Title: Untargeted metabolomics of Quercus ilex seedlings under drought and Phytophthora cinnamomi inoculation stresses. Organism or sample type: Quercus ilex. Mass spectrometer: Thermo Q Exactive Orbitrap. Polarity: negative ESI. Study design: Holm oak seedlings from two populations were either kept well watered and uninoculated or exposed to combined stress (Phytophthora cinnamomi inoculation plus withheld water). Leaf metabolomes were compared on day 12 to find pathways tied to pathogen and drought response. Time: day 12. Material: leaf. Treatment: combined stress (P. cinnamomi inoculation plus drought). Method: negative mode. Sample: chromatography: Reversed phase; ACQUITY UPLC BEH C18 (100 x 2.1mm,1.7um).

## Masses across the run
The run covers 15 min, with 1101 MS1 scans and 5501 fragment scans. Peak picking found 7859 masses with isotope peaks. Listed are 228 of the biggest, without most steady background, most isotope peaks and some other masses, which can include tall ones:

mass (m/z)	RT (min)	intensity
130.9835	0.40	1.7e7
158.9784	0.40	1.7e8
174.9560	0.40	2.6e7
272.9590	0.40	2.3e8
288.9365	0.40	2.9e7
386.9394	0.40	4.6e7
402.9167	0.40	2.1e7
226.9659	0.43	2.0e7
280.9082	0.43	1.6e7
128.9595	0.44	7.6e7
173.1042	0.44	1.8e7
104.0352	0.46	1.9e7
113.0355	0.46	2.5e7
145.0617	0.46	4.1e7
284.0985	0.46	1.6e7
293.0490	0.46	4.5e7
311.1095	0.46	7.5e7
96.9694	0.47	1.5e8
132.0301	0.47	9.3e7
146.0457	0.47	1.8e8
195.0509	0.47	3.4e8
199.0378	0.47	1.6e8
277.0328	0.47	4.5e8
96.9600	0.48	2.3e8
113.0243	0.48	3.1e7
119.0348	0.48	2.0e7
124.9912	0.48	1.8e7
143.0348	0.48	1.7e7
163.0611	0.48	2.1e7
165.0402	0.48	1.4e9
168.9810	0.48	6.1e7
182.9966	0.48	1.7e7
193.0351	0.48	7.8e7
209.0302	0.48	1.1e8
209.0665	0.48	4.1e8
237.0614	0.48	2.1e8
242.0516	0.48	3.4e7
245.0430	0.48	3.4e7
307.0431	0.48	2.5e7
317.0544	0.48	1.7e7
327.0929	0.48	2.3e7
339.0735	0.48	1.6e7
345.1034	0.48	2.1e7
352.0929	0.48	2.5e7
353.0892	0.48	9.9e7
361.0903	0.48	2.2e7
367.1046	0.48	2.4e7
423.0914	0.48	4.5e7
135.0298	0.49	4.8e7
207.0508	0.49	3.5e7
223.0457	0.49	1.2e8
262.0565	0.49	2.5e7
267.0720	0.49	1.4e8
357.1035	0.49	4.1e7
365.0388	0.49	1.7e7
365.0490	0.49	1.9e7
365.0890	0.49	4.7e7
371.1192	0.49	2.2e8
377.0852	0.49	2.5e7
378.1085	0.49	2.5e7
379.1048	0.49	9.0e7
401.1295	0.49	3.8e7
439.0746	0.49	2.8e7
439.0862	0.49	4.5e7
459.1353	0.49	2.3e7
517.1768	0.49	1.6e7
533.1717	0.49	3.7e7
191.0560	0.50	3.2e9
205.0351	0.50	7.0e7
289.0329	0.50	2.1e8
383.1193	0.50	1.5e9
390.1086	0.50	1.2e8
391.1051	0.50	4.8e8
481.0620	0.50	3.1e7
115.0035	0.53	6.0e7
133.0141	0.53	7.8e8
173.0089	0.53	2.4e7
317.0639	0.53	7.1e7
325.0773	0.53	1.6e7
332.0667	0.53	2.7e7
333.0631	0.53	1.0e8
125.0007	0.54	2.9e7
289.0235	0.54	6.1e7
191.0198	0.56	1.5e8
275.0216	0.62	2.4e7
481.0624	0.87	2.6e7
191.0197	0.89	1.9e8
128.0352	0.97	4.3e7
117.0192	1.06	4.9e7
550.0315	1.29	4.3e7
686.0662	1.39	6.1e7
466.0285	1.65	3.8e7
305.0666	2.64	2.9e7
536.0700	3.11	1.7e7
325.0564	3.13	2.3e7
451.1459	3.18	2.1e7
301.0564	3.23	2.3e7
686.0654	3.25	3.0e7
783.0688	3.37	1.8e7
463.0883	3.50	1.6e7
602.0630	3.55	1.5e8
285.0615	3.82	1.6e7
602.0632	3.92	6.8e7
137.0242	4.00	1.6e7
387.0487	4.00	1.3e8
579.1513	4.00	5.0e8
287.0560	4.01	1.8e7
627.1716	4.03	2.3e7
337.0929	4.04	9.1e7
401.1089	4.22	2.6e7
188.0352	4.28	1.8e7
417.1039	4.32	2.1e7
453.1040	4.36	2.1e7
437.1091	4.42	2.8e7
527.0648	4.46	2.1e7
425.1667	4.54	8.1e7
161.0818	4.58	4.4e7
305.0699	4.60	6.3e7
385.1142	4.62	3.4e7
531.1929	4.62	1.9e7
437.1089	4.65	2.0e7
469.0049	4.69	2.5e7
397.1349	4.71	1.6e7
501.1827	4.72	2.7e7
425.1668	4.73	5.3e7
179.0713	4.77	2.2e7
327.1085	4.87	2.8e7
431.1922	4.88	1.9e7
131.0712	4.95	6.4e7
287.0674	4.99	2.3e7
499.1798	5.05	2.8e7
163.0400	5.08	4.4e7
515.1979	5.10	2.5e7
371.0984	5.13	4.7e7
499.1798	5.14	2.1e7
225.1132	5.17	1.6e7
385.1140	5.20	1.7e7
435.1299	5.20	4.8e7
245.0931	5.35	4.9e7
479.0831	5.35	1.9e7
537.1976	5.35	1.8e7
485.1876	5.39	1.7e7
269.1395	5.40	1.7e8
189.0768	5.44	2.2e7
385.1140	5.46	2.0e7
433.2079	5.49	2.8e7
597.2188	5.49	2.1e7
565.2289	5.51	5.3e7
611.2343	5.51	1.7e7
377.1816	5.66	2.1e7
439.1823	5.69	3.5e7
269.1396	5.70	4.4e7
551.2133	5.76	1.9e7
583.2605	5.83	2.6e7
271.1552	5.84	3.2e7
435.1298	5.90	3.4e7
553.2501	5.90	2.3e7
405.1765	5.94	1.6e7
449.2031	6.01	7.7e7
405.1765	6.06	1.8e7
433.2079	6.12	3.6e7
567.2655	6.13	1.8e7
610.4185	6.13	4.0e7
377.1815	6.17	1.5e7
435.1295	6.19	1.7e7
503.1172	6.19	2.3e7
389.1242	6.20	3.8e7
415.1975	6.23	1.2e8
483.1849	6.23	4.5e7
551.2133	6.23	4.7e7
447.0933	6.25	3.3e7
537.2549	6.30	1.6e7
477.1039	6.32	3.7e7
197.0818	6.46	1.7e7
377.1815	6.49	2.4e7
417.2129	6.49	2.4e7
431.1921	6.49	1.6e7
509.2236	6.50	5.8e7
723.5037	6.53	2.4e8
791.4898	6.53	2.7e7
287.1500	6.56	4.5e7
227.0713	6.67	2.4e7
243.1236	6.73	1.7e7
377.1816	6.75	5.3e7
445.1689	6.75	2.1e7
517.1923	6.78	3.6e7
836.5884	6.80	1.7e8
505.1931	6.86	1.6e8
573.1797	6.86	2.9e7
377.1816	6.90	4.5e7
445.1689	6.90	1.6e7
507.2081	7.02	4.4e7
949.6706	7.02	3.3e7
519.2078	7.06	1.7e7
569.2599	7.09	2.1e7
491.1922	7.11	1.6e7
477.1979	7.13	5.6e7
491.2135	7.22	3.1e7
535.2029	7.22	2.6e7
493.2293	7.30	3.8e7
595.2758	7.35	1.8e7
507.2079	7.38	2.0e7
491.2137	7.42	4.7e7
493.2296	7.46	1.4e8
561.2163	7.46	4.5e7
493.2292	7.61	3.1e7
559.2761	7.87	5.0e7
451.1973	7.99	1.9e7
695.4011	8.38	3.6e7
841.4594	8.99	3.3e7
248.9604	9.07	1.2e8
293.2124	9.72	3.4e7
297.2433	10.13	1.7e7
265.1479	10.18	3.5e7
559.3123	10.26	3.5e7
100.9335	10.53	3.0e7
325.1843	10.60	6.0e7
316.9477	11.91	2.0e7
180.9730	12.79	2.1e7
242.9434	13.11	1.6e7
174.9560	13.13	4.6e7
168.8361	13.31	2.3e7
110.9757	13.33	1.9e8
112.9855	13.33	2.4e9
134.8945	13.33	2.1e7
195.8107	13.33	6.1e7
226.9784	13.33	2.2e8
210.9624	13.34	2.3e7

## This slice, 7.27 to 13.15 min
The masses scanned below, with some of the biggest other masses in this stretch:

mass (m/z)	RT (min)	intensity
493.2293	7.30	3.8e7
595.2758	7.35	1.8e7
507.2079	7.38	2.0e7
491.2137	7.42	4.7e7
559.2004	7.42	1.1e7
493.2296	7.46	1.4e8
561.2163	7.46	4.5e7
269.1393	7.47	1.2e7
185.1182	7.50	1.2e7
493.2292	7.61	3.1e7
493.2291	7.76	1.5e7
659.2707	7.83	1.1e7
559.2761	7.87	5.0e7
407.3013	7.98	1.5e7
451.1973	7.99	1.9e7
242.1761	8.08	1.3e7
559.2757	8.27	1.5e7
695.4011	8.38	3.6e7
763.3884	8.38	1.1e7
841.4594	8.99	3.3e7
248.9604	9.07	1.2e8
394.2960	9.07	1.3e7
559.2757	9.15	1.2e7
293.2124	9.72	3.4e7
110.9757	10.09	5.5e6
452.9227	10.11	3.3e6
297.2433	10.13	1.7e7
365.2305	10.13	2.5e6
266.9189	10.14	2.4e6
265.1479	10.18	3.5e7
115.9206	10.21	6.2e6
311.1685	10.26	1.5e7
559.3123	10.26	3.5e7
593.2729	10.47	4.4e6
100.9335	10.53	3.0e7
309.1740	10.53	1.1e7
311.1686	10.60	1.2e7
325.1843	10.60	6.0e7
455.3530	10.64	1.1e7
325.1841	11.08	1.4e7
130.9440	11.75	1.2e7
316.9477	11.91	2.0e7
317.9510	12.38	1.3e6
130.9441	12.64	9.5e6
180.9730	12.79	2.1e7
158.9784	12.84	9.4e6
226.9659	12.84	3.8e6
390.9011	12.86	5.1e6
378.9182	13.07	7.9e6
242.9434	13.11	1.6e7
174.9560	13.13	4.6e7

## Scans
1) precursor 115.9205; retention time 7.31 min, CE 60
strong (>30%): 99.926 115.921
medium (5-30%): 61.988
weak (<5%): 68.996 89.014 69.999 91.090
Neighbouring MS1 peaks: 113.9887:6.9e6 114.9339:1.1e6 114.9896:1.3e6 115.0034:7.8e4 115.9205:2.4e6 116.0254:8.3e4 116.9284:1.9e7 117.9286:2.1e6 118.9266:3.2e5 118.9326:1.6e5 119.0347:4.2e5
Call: Likely inorganic or metal-containing ion.

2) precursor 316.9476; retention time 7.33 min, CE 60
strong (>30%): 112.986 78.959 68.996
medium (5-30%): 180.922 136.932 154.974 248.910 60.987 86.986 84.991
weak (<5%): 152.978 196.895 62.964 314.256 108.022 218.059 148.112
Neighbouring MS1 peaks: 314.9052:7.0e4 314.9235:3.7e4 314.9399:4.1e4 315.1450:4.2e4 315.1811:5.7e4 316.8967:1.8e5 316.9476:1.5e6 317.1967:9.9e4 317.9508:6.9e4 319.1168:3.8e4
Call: Likely inorganic or metal-containing ion.

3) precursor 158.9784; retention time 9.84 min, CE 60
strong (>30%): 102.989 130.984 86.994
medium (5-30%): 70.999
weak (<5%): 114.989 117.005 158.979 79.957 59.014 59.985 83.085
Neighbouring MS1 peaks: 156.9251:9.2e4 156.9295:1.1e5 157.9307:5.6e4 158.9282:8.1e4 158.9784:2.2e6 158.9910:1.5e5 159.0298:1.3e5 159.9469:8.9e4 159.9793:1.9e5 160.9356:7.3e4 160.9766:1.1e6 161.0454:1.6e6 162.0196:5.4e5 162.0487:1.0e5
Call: Likely magnesium adduct ion: MgC3H3O6-.

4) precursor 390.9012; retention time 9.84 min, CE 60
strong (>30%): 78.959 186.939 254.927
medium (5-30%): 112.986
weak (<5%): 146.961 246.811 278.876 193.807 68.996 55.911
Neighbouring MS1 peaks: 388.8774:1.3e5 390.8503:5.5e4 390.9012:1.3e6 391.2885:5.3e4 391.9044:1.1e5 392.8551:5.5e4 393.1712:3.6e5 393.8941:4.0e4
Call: Likely inorganic or metal-containing ion.

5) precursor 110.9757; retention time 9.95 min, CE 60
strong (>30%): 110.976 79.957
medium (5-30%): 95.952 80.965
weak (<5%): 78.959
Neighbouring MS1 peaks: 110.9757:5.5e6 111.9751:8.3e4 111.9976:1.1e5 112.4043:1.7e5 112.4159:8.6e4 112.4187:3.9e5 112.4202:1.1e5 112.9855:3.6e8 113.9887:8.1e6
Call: [M-H]- of CH4O4S, probably Methyl bisulfate, COS(=O)(=O)O. Likely class: Organic sulfuric acids and derivatives.
Assigned peaks: 80.965: HO3S-; 110.976: CH3O4S- (precursor)
Ranked candidates for CH4O4S [M-H]-: Methyl bisulfate, COS(=O)(=O)O (81%); none of these (19%)

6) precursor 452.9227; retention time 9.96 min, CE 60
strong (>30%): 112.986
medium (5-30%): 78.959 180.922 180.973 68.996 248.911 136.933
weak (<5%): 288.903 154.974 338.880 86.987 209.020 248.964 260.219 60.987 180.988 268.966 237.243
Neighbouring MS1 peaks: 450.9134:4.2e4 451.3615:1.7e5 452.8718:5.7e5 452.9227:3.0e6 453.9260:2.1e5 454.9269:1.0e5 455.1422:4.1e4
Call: Likely inorganic or metal-containing ion.

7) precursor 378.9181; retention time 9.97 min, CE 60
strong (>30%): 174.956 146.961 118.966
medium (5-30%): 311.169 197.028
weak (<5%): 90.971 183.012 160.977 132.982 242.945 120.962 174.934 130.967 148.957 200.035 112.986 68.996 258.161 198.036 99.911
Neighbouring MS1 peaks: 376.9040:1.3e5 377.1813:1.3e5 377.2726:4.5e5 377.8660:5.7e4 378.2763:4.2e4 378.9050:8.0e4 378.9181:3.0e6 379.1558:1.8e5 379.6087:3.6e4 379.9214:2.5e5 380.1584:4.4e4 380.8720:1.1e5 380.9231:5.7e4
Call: Likely inorganic or metal-containing ion.

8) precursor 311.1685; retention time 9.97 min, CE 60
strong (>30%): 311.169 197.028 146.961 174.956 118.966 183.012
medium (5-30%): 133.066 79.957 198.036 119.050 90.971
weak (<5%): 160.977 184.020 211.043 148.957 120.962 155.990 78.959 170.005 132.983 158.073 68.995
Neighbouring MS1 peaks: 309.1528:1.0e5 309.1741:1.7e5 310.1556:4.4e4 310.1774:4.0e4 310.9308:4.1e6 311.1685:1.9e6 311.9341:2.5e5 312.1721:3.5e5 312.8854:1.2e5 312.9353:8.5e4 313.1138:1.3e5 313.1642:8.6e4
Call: Likely formula C17H28O3S ([M-H]-, ion C17H27O3S-). The spectrum may be mixed.

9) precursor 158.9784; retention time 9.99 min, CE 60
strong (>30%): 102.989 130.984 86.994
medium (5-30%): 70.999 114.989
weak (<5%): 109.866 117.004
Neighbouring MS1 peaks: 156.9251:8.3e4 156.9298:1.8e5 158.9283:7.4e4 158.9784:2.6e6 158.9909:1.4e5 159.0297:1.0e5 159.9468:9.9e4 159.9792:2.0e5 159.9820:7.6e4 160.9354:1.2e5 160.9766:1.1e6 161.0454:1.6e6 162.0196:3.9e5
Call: Likely magnesium adduct ion: MgC3H3O6-.

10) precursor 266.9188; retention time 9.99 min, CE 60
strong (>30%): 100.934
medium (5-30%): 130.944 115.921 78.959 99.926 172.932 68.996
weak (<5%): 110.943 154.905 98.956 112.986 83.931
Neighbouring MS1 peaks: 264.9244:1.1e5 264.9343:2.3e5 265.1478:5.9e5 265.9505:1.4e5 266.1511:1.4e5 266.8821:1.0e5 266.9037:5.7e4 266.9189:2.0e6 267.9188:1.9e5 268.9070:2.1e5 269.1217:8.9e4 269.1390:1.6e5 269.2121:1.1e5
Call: Likely inorganic or metal-containing ion.

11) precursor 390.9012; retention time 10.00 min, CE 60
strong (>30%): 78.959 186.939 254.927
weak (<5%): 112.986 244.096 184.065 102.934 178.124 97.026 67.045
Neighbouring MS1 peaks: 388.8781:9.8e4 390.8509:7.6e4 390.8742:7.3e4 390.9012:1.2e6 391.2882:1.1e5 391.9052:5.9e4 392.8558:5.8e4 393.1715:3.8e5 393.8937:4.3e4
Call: Likely inorganic or metal-containing ion.

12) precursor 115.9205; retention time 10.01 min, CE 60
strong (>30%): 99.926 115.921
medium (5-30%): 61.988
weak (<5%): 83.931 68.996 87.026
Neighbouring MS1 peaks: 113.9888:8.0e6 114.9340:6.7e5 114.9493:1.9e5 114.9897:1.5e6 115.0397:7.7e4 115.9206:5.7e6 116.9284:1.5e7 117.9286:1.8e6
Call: Likely inorganic or metal-containing ion.

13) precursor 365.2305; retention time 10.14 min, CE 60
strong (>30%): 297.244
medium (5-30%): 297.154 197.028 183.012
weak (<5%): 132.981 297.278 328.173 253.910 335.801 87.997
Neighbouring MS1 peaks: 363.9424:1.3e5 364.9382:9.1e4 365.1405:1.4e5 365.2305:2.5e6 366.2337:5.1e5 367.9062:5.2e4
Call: Tentative composition C19H34NaO5-. This ion alone may not settle the call.
Assigned peaks: 297.244: C18H33O3-

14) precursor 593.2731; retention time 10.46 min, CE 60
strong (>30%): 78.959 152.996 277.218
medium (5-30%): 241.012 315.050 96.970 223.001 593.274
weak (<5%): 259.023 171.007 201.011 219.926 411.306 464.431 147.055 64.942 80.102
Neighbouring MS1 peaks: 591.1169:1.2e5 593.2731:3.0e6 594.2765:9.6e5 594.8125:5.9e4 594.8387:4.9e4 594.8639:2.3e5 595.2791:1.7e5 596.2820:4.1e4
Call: Likely formula C27H47O12P ([M-H]-, ion C27H46O12P-). Likely class: Glycerophospholipids.
Assigned peaks: 78.959: O3P-; 96.970: H2O4P-; 152.996: C3H6O5P-; 223.001: C6H8O7P-; 241.012: C6H10O8P-; 277.218: C18H29O2-; 315.050: C9H16O10P-; 593.274: C27H46O12P- (precursor)

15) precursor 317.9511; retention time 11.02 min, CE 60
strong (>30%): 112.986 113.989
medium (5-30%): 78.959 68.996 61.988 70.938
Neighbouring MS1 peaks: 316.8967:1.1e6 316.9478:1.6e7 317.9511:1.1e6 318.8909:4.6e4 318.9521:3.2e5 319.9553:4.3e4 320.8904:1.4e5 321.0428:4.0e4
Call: Likely inorganic or metal-containing ion.

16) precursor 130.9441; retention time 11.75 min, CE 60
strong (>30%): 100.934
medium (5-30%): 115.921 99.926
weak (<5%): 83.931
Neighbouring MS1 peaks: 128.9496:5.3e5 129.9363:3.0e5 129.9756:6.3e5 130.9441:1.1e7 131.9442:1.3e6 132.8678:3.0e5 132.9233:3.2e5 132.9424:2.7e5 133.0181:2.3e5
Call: Likely inorganic or metal-containing ion.

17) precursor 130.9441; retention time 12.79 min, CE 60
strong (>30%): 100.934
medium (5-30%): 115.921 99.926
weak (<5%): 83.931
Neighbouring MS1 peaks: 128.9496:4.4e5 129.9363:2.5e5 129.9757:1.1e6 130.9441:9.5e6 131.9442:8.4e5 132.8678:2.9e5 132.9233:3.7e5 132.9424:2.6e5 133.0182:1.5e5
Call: Likely inorganic or metal-containing ion.

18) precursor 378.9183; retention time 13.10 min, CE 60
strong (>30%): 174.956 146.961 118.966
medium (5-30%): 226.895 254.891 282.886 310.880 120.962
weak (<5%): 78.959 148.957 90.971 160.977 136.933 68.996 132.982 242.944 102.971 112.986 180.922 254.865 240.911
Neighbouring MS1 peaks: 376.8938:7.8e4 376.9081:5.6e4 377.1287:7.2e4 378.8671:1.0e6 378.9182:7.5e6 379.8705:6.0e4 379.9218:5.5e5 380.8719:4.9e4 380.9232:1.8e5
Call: Likely inorganic or metal-containing ion.

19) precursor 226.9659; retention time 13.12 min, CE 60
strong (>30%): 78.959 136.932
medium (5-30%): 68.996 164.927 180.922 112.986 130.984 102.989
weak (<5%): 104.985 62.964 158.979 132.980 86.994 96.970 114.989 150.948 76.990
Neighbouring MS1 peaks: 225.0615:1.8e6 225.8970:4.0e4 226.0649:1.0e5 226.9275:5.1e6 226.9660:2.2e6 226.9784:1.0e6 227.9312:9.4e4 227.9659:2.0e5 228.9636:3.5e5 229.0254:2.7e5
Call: Likely inorganic or metal-containing ion. The spectrum may be mixed.

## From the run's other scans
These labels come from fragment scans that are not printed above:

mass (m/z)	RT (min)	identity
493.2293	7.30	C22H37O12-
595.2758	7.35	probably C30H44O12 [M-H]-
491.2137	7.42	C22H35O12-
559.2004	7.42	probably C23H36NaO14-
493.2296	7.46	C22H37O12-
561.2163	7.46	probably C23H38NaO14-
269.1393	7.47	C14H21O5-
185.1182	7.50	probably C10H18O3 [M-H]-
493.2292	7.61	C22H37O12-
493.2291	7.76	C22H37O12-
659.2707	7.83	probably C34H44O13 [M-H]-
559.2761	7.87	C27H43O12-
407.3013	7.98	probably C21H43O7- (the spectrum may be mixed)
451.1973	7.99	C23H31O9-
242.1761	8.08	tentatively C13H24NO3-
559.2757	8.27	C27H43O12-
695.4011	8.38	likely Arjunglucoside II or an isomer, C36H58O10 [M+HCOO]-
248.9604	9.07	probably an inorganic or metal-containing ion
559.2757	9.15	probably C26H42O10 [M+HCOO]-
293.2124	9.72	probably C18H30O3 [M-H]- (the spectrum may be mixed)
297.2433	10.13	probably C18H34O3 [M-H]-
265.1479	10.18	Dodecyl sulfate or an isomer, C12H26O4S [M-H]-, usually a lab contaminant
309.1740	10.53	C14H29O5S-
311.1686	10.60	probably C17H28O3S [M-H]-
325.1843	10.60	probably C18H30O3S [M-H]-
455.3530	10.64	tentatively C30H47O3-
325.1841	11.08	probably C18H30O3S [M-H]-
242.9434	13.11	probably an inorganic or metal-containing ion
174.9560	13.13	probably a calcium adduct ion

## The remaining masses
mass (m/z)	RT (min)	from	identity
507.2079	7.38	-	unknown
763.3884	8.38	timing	probably [M+HCOO+HCOONa]- of the molecule that gives 695.4011 (likely Arjunglucoside II or an isomer)
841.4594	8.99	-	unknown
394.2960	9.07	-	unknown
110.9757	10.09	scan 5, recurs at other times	likely Methyl bisulfate, CH4O4S [M-H]- (perhaps background, or a peak's tail)
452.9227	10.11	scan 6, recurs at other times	probably an inorganic or metal-containing ion (perhaps background, or a peak's tail)
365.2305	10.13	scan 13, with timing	probably [M-H+HCOONa]- of the molecule that gives 297.2433 (C18H34O3)
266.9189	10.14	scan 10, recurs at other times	probably an inorganic or metal-containing ion (perhaps background, or a peak's tail)
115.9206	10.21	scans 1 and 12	probably an inorganic or metal-containing ion
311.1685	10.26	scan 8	probably C17H28O3S [M-H]- (the spectrum may be mixed)
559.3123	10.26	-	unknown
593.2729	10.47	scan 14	probably C27H47O12P [M-H]-
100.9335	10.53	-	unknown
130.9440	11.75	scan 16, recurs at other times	probably an inorganic or metal-containing ion (perhaps background, or a peak's tail)
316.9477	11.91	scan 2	probably an inorganic or metal-containing ion
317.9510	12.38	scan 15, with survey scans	probably an isotope peak of 316.9477
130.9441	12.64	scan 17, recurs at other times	probably an inorganic or metal-containing ion (perhaps background, or a peak's tail)
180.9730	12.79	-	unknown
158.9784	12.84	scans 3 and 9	probably a magnesium adduct ion
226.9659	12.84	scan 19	probably an inorganic or metal-containing ion
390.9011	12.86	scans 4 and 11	probably an inorganic or metal-containing ion
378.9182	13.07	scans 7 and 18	probably an inorganic or metal-containing ion

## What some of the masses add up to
- At 8.38 min, 2 masses probably come from one molecule, likely Arjunglucoside II or an isomer (C36H58O10): 695.4011 [M+HCOO]- and 763.3884 [M+HCOO+HCOONa]-.
- At 10.13 min, 2 masses probably come from one molecule, C18H34O3: 297.2433 [M-H]- and 365.2305 [M-H+HCOONa]-.